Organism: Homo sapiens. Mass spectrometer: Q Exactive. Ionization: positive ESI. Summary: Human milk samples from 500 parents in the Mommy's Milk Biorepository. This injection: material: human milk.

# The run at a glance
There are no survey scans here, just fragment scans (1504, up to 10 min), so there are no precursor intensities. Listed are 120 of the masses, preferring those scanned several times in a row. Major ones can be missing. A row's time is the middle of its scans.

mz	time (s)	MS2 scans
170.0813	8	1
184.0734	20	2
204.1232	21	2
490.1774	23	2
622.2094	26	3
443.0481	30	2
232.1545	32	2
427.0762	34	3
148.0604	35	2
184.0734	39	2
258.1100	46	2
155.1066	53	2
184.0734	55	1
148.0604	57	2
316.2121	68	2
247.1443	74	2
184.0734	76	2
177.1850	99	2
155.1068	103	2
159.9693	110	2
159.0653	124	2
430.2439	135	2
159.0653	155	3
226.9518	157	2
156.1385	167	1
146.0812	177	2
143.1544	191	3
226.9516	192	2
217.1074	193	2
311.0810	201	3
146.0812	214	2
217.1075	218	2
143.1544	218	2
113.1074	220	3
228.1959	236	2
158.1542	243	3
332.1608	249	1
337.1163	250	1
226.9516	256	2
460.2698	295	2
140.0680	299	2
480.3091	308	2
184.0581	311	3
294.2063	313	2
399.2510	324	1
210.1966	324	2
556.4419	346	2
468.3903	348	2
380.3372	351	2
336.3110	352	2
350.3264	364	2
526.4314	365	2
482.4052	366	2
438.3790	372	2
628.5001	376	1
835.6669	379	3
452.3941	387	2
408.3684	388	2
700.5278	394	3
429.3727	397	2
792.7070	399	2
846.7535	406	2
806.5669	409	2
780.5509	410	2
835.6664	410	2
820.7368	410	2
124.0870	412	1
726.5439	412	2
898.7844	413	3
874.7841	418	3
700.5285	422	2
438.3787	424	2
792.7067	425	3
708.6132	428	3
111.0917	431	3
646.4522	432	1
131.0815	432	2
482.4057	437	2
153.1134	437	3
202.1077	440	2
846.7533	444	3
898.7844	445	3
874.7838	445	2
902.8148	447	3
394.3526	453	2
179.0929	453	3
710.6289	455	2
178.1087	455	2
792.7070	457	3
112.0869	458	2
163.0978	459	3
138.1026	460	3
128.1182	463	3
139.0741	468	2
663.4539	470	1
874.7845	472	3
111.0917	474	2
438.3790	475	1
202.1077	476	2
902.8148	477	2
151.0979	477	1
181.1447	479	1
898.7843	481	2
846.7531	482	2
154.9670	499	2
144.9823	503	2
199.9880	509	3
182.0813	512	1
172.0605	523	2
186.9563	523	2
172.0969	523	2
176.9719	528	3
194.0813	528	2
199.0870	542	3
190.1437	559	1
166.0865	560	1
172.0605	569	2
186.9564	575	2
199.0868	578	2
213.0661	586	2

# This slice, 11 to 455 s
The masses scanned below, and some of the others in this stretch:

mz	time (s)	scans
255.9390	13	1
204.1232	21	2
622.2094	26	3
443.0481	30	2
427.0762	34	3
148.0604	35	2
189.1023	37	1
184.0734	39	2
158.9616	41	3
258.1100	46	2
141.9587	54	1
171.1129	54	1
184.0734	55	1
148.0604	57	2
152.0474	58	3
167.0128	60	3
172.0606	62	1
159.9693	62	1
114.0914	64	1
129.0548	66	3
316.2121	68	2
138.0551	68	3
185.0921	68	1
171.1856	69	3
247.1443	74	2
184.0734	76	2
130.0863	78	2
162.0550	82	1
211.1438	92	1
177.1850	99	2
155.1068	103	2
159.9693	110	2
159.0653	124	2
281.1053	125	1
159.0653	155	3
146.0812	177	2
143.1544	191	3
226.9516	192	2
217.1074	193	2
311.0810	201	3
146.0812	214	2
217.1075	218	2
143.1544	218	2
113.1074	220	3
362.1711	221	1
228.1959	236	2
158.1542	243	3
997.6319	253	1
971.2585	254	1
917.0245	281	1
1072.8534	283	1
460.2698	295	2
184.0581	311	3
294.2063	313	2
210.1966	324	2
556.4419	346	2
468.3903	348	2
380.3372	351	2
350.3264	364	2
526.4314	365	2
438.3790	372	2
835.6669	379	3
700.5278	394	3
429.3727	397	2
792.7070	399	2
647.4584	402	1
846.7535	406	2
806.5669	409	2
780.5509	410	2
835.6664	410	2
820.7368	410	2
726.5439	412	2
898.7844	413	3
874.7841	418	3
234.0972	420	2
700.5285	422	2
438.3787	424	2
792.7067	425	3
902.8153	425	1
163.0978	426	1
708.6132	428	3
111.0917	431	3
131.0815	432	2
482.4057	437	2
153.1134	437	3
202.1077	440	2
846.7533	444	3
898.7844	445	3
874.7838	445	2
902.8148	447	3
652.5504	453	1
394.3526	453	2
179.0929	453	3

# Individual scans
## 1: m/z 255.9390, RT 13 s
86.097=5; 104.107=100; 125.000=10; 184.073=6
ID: Likely inorganic or metal-containing ion. A better scan would help confirm this. (p = 0.78)

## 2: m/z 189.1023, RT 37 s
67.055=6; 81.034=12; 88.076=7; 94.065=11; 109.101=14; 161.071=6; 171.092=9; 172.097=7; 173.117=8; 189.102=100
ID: Ion C11H13N2O+, likely [M+H]+ of C11H12N2O; structure open.

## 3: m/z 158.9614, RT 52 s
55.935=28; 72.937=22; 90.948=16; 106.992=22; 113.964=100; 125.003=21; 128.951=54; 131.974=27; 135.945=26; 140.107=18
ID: Likely salt cluster ion. (p = 0.80)

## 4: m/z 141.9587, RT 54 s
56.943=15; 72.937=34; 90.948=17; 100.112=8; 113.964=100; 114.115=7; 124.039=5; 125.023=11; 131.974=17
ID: Likely inorganic or metal-containing ion. (p = 0.80)

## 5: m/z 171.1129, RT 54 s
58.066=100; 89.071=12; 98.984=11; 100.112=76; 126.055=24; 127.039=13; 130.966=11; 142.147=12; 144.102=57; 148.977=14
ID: Ion C8H15N2O2+, likely [M+H]+ of C8H14N2O2; structure open. (p = 0.80).
Peaks:
58.066 C3H8N+
89.071 C3H9N2O+ (C5H6O lost)
100.112 C6H14N+ (C2HNO2 lost)
126.055 C6H8NO2+ (C2H7N lost)
144.102 C7H14NO2+ (HCN lost)

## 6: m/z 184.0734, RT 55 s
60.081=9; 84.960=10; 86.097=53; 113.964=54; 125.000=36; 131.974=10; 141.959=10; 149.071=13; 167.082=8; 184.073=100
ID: Composition C5H15NO4P+; not identified further.

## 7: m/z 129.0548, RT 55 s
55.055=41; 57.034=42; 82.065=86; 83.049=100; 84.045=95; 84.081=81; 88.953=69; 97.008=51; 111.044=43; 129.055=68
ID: Neutral losses: H2O to 111.044, CH2O2 to 83.049, C2H2O3 to 55.055. Low-mass fragments fit 111.044 C6H7O2+, 84.045 C4H6NO+, 83.049 C5H7O+.

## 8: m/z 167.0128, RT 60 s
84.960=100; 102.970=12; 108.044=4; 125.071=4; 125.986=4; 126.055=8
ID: Probably not a sample metabolite as such: calcium adduct ion, CaC5H7N2O2+. (p = 0.65)

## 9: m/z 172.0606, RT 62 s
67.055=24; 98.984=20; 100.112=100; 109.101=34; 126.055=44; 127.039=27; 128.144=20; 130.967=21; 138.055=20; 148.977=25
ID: Composition C7H10NO4+; not identified further. A better scan would help confirm this. Much of the strong signal is not assigned to this ion.

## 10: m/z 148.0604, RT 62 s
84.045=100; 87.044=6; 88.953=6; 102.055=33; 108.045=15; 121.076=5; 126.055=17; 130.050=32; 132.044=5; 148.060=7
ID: [M+H]+ of C5H9NO4, probably glutamic acid, NC(CCC(=O)O)C(=O)O. (p = 0.89). Class: Carboxylic acids and derivatives.
Possible structures for C5H9NO4 [M+H]+ (probability):
glutamic acid, NC(CCC(=O)O)C(=O)O, p=89%
something else, p=11%
Peaks:
84.045 C4H6NO+ (CH2O2 + H2O lost)
87.044 C4H7O2+ (CH3NO2 lost)
102.055 C4H8NO2+ (CH2O2 lost)
130.050 C5H8NO3+ (H2O lost)
148.060 C5H10NO4+ (precursor)

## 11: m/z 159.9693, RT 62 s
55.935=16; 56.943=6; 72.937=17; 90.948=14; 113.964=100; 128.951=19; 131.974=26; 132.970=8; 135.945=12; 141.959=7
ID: Likely inorganic or metal-containing ion. (p = 0.80)

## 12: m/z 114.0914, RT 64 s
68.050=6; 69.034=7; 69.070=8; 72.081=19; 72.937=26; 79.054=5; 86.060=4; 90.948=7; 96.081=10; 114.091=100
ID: Ion C6H12NO+, likely [M+H]+ of C6H11NO; structure open. (p = 0.80).
Possible structures for C6H11NO [M+H]+ (probability):
Caprolactam, OC1=NCCCCC1, p=13%
3-iminohexan-2-one, CCCC(=N)C(C)=O, p=5%
something else, p=82%
Peaks:
68.050 C4H6N+ (C2H6O lost)
69.034 C4H5O+ (C2H7N lost)
69.070 C5H9+ (CH3NO lost)
72.081 C4H10N+ (C2H2O lost)
79.054 C6H7+ (H2O + NH3 lost)
86.060 C4H8NO+ (C2H4 lost)
96.081 C6H10N+ (H2O lost)
114.091 C6H12NO+ (precursor)

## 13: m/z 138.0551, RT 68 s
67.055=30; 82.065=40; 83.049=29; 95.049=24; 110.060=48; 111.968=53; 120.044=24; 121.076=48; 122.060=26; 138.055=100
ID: Composition C7H8NO2+; not identified further.

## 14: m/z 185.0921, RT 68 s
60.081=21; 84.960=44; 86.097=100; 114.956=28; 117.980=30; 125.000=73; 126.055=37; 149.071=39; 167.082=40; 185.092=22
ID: Tentative composition C8H13N2O3+.

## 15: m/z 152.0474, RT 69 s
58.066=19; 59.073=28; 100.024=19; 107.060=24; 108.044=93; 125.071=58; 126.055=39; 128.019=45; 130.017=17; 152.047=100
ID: Tentative composition C6H11KNO+. Another ion of the same compound would help confirm this. Much of the strong signal is not assigned to this ion.

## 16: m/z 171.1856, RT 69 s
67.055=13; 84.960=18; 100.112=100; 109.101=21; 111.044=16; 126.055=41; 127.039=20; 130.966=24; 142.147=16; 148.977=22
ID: Ion C10H23N2+, likely [M+H]+ of C10H22N2; structure open. Much of the strong signal is not assigned to this ion.

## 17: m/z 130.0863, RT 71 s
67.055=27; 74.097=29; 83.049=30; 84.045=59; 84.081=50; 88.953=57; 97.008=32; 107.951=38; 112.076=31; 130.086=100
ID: Ion C6H12NO2+, likely [M+H]+ of C6H11NO2; structure open. (p = 0.82).
Peaks:
67.055 C5H7+ (CH5NO2 lost)
74.097 C4H12N+ (C2O2 lost)
83.049 C5H7O+ (CH5NO lost)
84.045 C4H6NO+ (C2H6O lost)
84.081 C5H10N+ (CH2O2 lost)
112.076 C6H10NO+ (H2O lost)
130.086 C6H12NO2+ (precursor)

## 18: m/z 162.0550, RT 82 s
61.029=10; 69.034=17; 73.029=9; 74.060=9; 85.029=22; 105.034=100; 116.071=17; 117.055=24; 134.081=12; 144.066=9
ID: Tentative composition C9H8NO2+. (p = 0.89).
Peaks:
69.034 C4H5O+ (C5H3NO lost)
73.029 C3H5O2+ (C6H3N lost)
85.029 C4H5O2+ (C5H3N lost)
105.034 C7H5O+ (C2H3NO lost)

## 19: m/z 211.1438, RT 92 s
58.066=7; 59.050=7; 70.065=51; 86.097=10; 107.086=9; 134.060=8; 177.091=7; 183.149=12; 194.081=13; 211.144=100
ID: Tentatively Cyclo(proline-leucine), CC(C)CC1NC(=O)C2CCCN2C1=O or a related isomer (C11H18N2O2, [M+H]+). A better scan would help confirm this. (p = 0.60).
Peaks:
58.066 C3H8N+
59.050 C3H7O+
70.065 C4H8N+
86.097 C5H12N+
107.086 C8H11+
134.060 C8H8NO+
183.149 C10H19N2O+ (CO lost)
211.144 C11H19N2O2+ (precursor)

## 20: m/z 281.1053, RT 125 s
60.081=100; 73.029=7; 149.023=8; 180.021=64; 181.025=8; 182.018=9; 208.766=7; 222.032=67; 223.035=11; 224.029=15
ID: Ion C14H18ClN2O2+, likely [M]+ of C14H18ClN2O2; structure open. (p = 0.80).
Possible structures for C14H18ClN2O2 [M]+ (probability):
C[N+](C)(C)C(Cc1c[nH]c2ccc(Cl)cc12)C(=O)O (in silico), p=7%
C[N+](C)(C)C(Cc1c[nH]c2c(Cl)cccc12)C(=O)O (in silico), p=5%
something else, p=88%
Peaks:
60.081 C3H10N+
73.029 C3H5O2+
180.021 C9H7ClNO+
222.032 C11H9ClNO2+ (C3H9N lost)

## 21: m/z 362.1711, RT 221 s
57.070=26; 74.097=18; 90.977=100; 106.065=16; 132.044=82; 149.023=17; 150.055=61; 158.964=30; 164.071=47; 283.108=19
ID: Ion C18H24N3O5+, likely [M+NH4]+ of C18H20N2O5; structure open. (p = 0.96). Class: Benzene and substituted derivatives.
Possible structures for C18H20N2O5 [M+NH4]+ (probability):
COC(=O)Nc1ccc(Cc2ccc(NC(=O)OCCO)cc2)cc1 (in silico), p=22%
something else, p=78%
Peaks:
57.070 C4H9+
74.097 C4H12N+
106.065 C7H8N+
132.044 C8H6NO+
149.023 C8H5O3+
150.055 C8H8NO2+
164.071 C9H10NO2+
283.108 C16H15N2O3+

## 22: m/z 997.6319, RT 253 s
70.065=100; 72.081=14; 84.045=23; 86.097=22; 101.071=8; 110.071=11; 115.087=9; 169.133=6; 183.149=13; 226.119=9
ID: Low-mass fragments fit 169.133 C9H17N2O+, 115.087 C5H11N2O+, 110.071 C5H8N3+, 101.071 C4H9N2O+, 86.097 C5H12N+, 84.045 C4H6NO+, 72.081 C4H10N+, 70.065 C4H8N+.

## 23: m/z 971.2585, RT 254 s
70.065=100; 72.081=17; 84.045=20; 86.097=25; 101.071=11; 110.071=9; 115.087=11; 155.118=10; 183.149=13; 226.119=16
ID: Low-mass fragments fit 155.118 C8H15N2O+, 115.087 C5H11N2O+, 110.071 C5H8N3+, 101.071 C4H9N2O+, 86.097 C5H12N+, 84.045 C4H6NO+, 72.081 C4H10N+, 70.065 C4H8N+.

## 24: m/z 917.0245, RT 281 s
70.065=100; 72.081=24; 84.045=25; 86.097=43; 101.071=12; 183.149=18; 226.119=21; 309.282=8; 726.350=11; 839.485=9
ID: Low-mass fragments fit 101.071 C4H9N2O+, 86.097 C5H12N+, 84.045 C4H6NO+, 72.081 C4H10N+, 70.065 C4H8N+.

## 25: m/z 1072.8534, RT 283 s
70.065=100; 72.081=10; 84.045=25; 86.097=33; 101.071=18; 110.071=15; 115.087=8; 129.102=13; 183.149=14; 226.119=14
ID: Low-mass fragments fit 129.102 C6H13N2O+, 115.087 C5H11N2O+, 110.071 C5H8N3+, 101.071 C4H9N2O+, 86.097 C5H12N+, 84.045 C4H6NO+, 72.081 C4H10N+, 70.065 C4H8N+.

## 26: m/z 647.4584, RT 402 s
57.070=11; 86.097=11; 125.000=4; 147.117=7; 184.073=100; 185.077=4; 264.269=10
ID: Low-mass fragments fit 147.117 C11H15+, 86.097 C5H12N+, 57.070 C4H9+.

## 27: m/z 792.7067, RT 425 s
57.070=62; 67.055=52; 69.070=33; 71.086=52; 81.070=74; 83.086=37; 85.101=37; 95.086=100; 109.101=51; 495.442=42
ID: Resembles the [M+NH4]+ spectrum of TG 50:3 (m/z 846.7545); the precursor differs by -C4H6. Likely C49H90O6, observed as [M+NH4]+. The formula is firmer than the structure.
Peaks:
57.070 C4H9+
67.055 C5H7+
69.070 C5H9+
71.086 C5H11+
81.070 C6H9+
83.086 C6H11+
95.086 C7H11+
109.101 C8H13+
495.442 C31H59O4+

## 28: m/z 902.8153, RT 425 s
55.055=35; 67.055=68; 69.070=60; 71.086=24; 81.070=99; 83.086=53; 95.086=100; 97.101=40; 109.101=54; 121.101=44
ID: Ion C57H108NO6+, likely [M+NH4]+ of C57H104O6; structure open. (p = 0.95). Class: Glycerolipids.
Peaks:
55.055 C4H7+
67.055 C5H7+
69.070 C5H9+
71.086 C5H11+
81.070 C6H9+
83.086 C6H11+
95.086 C7H11+
97.101 C7H13+
109.101 C8H13+
121.101 C9H13+

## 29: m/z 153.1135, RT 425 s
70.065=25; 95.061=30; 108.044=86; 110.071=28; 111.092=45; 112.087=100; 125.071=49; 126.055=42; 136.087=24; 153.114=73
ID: Composition C7H13N4+; not identified further. (p = 0.99).
Peaks:
70.065 C4H8N+ (C3H5N3 lost)
95.061 C5H7N2+ (C2H6N2 lost)
110.071 C5H8N3+ (C2H5N lost)
111.092 C6H11N2+ (CH2N2 lost)
112.087 C5H10N3+ (C2H3N lost)
136.087 C7H10N3+ (NH3 lost)
153.114 C7H13N4+ (precursor)

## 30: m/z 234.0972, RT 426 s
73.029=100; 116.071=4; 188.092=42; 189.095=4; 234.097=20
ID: Composition C9H16NO6+; not identified further. (p = 0.99). Class: Carboxylic acids and derivatives.
Possible structures for C9H15NO6 [M+H]+ (probability):
2-[bis(2-formyloxyethyl)amino]ethyl formate, O=COCCN(CCOC=O)CCOC=O, p=42%
3-[bis(2-formyloxyethyl)amino]propanoic acid, O=COCCN(CCOC=O)CCC(=O)O, p=5%
3-[bis(2-carboxyethyl)amino]propanoic acid, O=C(O)CCN(CCC(=O)O)CCC(=O)O, p=4%
something else, p=49%
Peaks:
73.029 C3H5O2+
116.071 C5H10NO2+
188.092 C8H14NO4+ (CH2O2 lost)
234.097 C9H16NO6+ (precursor)

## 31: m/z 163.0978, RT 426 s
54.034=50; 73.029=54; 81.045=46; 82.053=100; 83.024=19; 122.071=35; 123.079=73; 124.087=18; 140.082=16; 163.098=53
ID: Composition C8H11N4+; not identified further. (p = 1.00).
Peaks:
54.034 C3H4N+
81.045 C4H5N2+ (C4H6N2 lost)
122.071 C6H8N3+ (C2H3N lost)
123.079 C6H9N3+•
124.087 C6H10N3+ (C2HN lost)
163.098 C8H11N4+ (precursor)

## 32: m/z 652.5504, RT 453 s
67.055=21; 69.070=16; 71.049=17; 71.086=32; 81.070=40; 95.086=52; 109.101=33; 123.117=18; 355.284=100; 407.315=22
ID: Tentative composition C39H74NO6+.
Peaks:
67.055 C5H7+
69.070 C5H9+
71.049 C4H7O+
71.086 C5H11+
81.070 C6H9+
95.086 C7H11+
109.101 C8H13+
123.117 C9H15+
355.284 C21H39O4+
407.315 C25H43O4+

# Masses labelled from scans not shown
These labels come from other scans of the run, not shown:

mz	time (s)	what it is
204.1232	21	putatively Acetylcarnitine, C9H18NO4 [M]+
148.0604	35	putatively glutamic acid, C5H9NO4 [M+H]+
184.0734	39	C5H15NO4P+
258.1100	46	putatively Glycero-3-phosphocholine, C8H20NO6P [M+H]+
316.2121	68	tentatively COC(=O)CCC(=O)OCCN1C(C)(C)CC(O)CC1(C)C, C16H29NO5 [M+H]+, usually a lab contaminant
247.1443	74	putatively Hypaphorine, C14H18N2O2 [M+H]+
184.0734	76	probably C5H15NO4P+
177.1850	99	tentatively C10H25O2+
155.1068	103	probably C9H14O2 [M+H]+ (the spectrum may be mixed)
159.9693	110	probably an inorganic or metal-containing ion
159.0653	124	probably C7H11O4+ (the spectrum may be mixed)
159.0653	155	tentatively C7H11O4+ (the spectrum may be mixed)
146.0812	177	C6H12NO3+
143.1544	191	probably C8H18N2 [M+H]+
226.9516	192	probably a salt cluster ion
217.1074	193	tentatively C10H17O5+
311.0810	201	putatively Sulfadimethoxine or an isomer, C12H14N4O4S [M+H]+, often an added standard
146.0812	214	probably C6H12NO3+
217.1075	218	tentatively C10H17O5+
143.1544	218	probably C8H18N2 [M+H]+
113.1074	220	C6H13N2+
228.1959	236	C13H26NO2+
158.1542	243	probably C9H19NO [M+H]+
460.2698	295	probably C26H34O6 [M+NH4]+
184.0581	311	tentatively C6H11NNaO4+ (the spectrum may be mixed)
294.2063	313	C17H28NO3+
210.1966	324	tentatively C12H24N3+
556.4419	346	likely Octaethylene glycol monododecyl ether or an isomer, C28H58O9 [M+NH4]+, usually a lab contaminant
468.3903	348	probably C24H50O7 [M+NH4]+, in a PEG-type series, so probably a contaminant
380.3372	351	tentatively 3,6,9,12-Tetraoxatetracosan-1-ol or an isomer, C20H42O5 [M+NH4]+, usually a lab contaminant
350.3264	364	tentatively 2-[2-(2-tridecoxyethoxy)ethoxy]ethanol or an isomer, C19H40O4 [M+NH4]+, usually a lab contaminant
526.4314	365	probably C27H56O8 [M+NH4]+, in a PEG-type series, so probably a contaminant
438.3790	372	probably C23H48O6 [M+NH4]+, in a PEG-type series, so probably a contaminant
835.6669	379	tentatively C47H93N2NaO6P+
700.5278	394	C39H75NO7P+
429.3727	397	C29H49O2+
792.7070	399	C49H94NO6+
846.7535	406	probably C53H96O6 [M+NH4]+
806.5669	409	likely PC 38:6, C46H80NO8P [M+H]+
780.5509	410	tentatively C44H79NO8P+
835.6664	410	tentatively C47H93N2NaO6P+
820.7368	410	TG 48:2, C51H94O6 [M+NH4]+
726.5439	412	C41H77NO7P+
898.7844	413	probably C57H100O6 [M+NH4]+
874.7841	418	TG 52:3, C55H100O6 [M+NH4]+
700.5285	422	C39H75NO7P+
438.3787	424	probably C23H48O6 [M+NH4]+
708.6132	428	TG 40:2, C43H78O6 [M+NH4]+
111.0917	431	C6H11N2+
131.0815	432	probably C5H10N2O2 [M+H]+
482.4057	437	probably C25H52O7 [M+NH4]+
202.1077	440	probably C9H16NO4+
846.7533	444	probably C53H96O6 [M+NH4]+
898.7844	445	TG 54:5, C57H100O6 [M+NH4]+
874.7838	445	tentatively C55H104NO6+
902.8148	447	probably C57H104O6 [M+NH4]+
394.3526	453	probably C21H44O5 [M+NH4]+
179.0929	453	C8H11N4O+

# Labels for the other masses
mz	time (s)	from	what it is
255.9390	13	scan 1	probably an inorganic or metal-containing ion
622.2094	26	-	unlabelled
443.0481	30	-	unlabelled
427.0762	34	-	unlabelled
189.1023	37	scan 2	probably C11H12N2O [M+H]+
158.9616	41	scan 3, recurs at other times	probably a salt cluster ion (perhaps background, or a peak's tail)
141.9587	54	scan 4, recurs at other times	probably an inorganic or metal-containing ion (perhaps background, or a peak's tail)
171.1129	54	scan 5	probably C8H14N2O2 [M+H]+
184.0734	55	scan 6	probably C5H15NO4P+
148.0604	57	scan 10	likely glutamic acid, C5H9NO4 [M+H]+
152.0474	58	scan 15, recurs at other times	tentatively C6H11KNO+ (the spectrum may be mixed) (perhaps background, or a peak's tail)
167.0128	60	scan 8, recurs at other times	probably a calcium adduct ion (perhaps background, or a peak's tail)
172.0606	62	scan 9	probably C7H10NO4+ (the spectrum may be mixed)
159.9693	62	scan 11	probably an inorganic or metal-containing ion
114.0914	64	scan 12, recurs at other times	probably C6H11NO [M+H]+ (perhaps background, or a peak's tail)
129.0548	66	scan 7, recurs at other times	unlabelled (perhaps background, or a peak's tail)
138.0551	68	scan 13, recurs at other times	probably C7H8NO2+ (perhaps background, or a peak's tail)
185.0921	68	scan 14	tentatively C8H13N2O3+
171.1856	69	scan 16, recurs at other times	probably C10H22N2 [M+H]+ (the spectrum may be mixed) (perhaps background, or a peak's tail)
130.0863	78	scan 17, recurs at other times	probably C6H11NO2 [M+H]+ (perhaps background, or a peak's tail)
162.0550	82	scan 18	tentatively C9H8NO2+
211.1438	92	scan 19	tentatively Cyclo(proline-leucine) or an isomer, C11H18N2O2 [M+H]+
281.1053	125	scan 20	probably C14H18ClN2O2 [M]+
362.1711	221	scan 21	probably C18H20N2O5 [M+NH4]+
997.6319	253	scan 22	unlabelled
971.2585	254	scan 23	unlabelled
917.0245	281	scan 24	unlabelled
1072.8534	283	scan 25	unlabelled
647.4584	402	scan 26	unlabelled
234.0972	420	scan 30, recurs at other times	C9H16NO6+ (perhaps background, or a peak's tail)
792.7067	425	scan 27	probably C49H90O6 [M+NH4]+
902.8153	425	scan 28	probably C57H104O6 [M+NH4]+
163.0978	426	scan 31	C8H11N4+
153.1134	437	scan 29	C7H13N4+
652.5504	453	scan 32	tentatively C39H74NO6+